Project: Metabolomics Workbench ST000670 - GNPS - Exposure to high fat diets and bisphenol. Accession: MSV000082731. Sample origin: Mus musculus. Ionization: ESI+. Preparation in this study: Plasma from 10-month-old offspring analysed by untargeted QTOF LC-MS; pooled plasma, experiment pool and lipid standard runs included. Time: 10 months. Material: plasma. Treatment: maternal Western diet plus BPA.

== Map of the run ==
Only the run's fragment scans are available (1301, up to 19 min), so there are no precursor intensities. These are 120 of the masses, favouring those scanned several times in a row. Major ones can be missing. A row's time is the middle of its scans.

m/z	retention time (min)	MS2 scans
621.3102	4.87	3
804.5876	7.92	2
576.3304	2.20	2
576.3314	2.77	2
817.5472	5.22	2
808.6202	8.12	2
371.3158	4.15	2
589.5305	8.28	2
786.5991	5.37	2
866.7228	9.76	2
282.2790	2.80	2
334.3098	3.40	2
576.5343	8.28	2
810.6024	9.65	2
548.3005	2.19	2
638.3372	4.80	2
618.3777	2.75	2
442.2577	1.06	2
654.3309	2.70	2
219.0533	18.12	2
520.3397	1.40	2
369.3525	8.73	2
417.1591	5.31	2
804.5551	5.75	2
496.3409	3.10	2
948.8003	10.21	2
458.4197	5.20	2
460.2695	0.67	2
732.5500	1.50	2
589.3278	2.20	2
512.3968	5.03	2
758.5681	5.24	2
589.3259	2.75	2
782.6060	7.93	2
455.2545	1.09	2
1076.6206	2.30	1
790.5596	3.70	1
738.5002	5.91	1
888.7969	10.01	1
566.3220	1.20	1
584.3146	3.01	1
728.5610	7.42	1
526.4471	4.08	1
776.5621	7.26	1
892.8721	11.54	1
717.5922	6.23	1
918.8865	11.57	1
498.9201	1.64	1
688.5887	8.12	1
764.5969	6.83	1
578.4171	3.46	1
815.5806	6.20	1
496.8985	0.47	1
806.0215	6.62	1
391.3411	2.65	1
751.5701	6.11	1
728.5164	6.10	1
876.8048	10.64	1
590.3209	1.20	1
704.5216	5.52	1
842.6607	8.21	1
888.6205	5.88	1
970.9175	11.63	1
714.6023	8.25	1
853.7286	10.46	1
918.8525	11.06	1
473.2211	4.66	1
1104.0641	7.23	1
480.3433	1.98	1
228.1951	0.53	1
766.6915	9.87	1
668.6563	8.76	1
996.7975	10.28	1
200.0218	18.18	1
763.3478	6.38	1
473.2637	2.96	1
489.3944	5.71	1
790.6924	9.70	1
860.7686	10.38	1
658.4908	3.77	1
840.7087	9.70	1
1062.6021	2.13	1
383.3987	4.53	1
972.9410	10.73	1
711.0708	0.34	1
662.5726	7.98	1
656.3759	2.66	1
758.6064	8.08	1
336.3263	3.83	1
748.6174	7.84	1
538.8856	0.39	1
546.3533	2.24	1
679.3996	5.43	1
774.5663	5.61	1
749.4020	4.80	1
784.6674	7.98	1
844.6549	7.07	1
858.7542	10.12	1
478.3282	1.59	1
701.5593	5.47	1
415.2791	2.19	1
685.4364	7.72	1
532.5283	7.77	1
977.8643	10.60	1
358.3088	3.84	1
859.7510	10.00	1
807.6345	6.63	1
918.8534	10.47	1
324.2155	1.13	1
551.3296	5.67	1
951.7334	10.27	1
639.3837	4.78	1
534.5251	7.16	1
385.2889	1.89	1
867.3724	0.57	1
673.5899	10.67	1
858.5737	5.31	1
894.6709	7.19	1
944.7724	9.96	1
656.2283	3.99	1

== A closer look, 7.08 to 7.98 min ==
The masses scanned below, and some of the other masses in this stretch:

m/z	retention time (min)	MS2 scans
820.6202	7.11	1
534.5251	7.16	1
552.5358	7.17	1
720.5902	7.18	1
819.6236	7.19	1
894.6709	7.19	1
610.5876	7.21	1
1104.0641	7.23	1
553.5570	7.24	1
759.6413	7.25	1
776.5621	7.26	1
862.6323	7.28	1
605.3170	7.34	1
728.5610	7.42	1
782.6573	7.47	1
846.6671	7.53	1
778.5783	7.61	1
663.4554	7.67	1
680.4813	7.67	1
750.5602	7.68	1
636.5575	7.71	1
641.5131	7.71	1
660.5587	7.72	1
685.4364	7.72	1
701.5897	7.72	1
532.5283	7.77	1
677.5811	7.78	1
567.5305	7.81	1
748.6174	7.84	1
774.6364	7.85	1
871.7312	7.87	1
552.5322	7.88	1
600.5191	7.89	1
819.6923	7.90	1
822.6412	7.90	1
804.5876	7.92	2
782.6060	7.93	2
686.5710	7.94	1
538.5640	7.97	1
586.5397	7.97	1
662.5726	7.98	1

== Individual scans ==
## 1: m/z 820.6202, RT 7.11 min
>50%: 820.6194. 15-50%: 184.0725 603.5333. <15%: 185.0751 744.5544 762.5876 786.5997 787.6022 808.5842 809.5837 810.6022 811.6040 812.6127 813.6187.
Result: ether phosphatidylcholine; PC O-40:6; C48H86NO7P; [M+H]+.
Peaks: 184.0725 = C5H15NO4P+; 603.5333 = C39H71O4+; 820.6194 = C48H87NO7P+ precursor

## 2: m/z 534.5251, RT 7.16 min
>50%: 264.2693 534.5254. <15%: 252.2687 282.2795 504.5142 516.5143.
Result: Composition C35H68NO2+; not identified further. Confidence 1.00.
Peaks: 252.2687 = C17H34N+; 264.2693 = C18H34N+; 282.2795 = C18H36NO+; 516.5143 = C35H66NO+ (loss of H2O); 534.5254 = C35H68NO2+ precursor

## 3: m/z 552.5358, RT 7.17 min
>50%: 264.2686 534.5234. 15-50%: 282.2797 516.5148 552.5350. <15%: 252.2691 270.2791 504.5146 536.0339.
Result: Cer 18:1;O2/17:0, C35H69NO3, [M+H]+; ceramide by its class-specific fragments.
Peaks: 252.2691 = C17H34N+; 264.2686 = C18H34N+; 282.2797 = C18H36NO+; 504.5146 = C34H66NO+ (loss of CH4O2); 516.5148 = C35H66NO+ (loss of 2 H2O); 534.5234 = C35H68NO2+ (loss of H2O); 552.5350 = C35H70NO3+ precursor

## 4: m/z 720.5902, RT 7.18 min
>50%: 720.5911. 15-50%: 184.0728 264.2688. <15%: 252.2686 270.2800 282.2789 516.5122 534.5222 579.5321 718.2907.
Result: Level 3: PC O-32:0 | C40H82NO7P | [M+H]+.
Peaks: 184.0728 = C5H15NO4P+; 252.2686 = C17H34N+; 264.2688 = C18H34N+; 282.2789 = C18H36NO+; 534.5222 = C35H68NO2+; 720.5911 = C40H83NO7P+ precursor

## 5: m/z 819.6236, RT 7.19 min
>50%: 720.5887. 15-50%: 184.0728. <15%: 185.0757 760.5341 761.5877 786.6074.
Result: Ion formula probably C44H88N2O9P+. Confidence 0.61.
Peaks: 184.0728 = C5H15NO4P+; 720.5887 = C40H83NO7P+ (loss of C4H5NO2)

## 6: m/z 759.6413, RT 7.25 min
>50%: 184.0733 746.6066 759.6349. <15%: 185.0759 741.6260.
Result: Lipid: SM 38:1;O2 (C43H87N2O6P, [M+H]+).
Peaks: 184.0733 = C5H15NO4P+; 759.6349 = C43H88N2O6P+ precursor

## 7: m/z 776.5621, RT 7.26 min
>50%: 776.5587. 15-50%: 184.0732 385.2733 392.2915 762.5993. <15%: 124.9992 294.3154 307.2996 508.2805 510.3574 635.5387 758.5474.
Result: Composition C45H79NO7P+; not identified further. Confidence 0.99.
Peaks: 184.0732 = C5H15NO4P+; 307.2996 = C21H39O+; 392.2915 = C20H43NO4P+; 508.2805 = C27H43NO6P+; 776.5587 = C45H79NO7P+ precursor

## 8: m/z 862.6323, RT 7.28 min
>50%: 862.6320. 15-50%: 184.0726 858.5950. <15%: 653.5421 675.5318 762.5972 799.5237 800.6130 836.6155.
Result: Level 3: PC 42:6 | C50H88NO8P | [M+H]+. Only the total of carbons and double bonds is known.
Peaks: 184.0726 = C5H15NO4P+; 675.5318 = C38H76O7P+; 836.6155 = C48H87NO8P+ (loss of C2H2); 862.6320 = C50H89NO8P+ precursor

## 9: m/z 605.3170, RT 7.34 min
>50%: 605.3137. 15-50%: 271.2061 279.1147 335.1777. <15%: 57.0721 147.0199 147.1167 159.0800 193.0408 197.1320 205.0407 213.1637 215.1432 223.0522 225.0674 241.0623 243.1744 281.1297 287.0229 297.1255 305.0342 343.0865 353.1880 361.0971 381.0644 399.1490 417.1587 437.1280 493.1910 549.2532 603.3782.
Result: Level 3: C33H50O6P2 | [M+H]+ | Bis (2,4-di-tert-butylphenyl) pentaerythritol diphosphite or isomer | CC(C)(C)c1ccc(OP2OCC3(CO2)COP(Oc2ccc(C(C)(C)C)cc2C(C)(C)C)OC3)c(C(C)(C)C)c1.
Peaks: 159.0800 = C11H11O+; 213.1637 = C16H21+; 215.1432 = C15H19O+; 223.0522 = C11H12O3P+; 243.1744 = C17H23O+; 271.2061 = C19H27O+; 279.1147 = C15H20O3P+; 335.1777 = C19H28O3P+; 605.3137 = C33H51O6P2+ precursor

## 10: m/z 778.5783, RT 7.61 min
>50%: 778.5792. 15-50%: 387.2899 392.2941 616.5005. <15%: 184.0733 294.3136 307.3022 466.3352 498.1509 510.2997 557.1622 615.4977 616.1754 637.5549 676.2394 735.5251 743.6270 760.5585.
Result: Composition C45H81NO7P+; not identified further. Confidence 0.99. Likely class: Glycerophospholipids.
Peaks: 184.0733 = C5H15NO4P+; 387.2899 = C25H39O3+; 510.2997 = C27H45NO6P+; 637.5549 = C43H73O3+; 778.5792 = C45H81NO7P+ precursor

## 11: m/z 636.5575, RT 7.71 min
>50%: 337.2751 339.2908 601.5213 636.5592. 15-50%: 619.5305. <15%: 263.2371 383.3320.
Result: The fragments point to diacylglycerol: DG 18:1_18:2, C39H70O5, [M+NH4]+.
Peaks: 337.2751 = C21H37O3+; 339.2908 = C21H39O3+; 601.5213 = C39H69O4+ (loss of H2O + NH3); 619.5305 = C39H71O5+ (loss of NH3); 636.5592 = C39H74NO5+ precursor

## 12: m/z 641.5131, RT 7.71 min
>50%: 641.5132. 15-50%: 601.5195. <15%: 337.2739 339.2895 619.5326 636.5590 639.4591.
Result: Comes out with scan 11, and together they fit one molecule, C39H70O5, as [M+NH4]+ there and [M+Na]+ here. So this ion is probably C39H70NaO5+.

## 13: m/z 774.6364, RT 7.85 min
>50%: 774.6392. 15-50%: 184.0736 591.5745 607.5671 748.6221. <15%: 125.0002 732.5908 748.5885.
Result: Level 3: PC O-36:1 | C44H88NO7P | [M+H]+.
Peaks: 184.0736 = C5H15NO4P+; 607.5671 = C39H75O4+; 732.5908 = C41H83NO7P+ (loss of C3H6); 748.6221 = C42H87NO7P+ (loss of C2H2); 774.6392 = C44H89NO7P+ precursor

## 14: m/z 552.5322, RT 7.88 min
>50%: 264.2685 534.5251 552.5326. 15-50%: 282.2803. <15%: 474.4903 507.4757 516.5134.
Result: Composition C35H70NO3+; not identified further. Confidence 1.00. Likely class: Sphingolipids.
Peaks: 264.2685 = C18H34N+; 282.2803 = C18H36NO+; 534.5251 = C35H68NO2+ (loss of H2O); 552.5326 = C35H70NO3+ precursor

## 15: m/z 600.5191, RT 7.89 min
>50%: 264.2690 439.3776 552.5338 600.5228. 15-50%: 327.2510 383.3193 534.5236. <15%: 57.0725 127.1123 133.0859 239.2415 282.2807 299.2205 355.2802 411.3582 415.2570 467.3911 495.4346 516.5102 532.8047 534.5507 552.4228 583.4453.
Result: Composition C35H70NO6+; not identified further. Confidence 0.94. Likely class: Glycerolipids.
Peaks: 127.1123 = C8H15O+; 264.2690 = C18H34N+; 282.2807 = C18H36NO+; 327.2510 = C19H35O4+; 439.3776 = C27H51O4+; 600.5228 = C35H70NO6+ precursor

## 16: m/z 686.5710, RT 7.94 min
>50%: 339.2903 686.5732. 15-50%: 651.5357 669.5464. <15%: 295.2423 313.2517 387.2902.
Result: Fragments are those of a diacylglycerol. Mass fits DG 18:1_22:5, C43H72O5, as [M+NH4]+.
Peaks: 295.2423 = C22H31+; 313.2517 = C22H33O+; 339.2903 = C21H39O3+; 387.2902 = C25H39O3+; 651.5357 = C43H71O4+ (loss of H2O + NH3); 669.5464 = C43H73O5+ (loss of NH3); 686.5732 = C43H76NO5+ precursor

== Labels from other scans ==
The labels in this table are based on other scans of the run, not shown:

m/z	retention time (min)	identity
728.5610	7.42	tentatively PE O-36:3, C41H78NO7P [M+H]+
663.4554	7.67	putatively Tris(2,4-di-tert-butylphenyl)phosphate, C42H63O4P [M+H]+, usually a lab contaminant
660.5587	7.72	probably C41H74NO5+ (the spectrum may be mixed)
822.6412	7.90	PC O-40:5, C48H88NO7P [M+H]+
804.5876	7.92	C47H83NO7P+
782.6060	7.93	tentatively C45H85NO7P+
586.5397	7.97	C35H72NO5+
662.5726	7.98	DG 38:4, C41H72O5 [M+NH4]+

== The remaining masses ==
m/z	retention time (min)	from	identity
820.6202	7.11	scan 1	PC O-40:6, C48H86NO7P [M+H]+
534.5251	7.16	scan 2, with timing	probably [M+H-H2O]+ of the molecule that gives 552.5358 (Cer 18:1;O2/17:0)
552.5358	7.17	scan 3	Cer 18:1;O2/17:0, C35H69NO3 [M+H]+
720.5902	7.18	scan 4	PC O-32:0, C40H82NO7P [M+H]+
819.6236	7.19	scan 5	tentatively C44H88N2O9P+
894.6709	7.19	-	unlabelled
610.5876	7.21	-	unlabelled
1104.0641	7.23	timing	probably [2M+H]+ of the molecule that gives 552.5358 (Cer 18:1;O2/17:0)
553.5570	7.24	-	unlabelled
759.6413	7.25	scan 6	SM 38:1;O2, C43H87N2O6P [M+H]+
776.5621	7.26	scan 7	C45H79NO7P+
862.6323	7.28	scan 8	PC 42:6, C50H88NO8P [M+H]+
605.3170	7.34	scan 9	tentatively Bis (2,4-di-tert-butylphenyl) pentaerythritol diphosphite or an isomer, C33H50O6P2 [M+H]+, usually a lab contaminant
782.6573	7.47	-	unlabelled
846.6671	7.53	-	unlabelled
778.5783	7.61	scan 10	C45H81NO7P+
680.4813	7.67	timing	probably [M+NH4]+ of the molecule that gives 663.4554 (putatively Tris(2,4-di-tert-butylphenyl)phosphate), usually a lab contaminant
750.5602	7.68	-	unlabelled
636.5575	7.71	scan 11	DG 18:1_18:2, C39H70O5 [M+NH4]+
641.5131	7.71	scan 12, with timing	probably [M+Na]+ of the molecule that gives 636.5575 (DG 18:1_18:2)
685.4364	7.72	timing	probably [M+Na]+ of the molecule that gives 663.4554 (putatively Tris(2,4-di-tert-butylphenyl)phosphate), usually a lab contaminant
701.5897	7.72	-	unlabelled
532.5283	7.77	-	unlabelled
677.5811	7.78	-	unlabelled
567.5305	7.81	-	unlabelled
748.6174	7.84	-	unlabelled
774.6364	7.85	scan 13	PC O-36:1, C44H88NO7P [M+H]+
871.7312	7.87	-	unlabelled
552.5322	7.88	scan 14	C35H70NO3+
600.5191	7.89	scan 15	C35H70NO6+
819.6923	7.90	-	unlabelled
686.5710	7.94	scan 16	DG 18:1_22:5, C43H72O5 [M+NH4]+
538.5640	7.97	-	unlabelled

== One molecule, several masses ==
- At 7.17 min, 3 masses probably come from one molecule, Cer 18:1;O2/17:0 (C35H69NO3): 552.5358 [M+H]+, 534.5251 [M+H-H2O]+ and 1104.0641 [2M+H]+.
- At 7.67 min, 3 masses probably come from one molecule, putatively Tris(2,4-di-tert-butylphenyl)phosphate (C42H63O4P), usually a lab contaminant: 663.4554 [M+H]+, 685.4364 [M+Na]+ and 680.4813 [M+NH4]+.
- At 7.71 min, 2 masses probably come from one molecule, DG 18:1_18:2 (C39H70O5): 636.5575 [M+NH4]+ and 641.5131 [M+Na]+.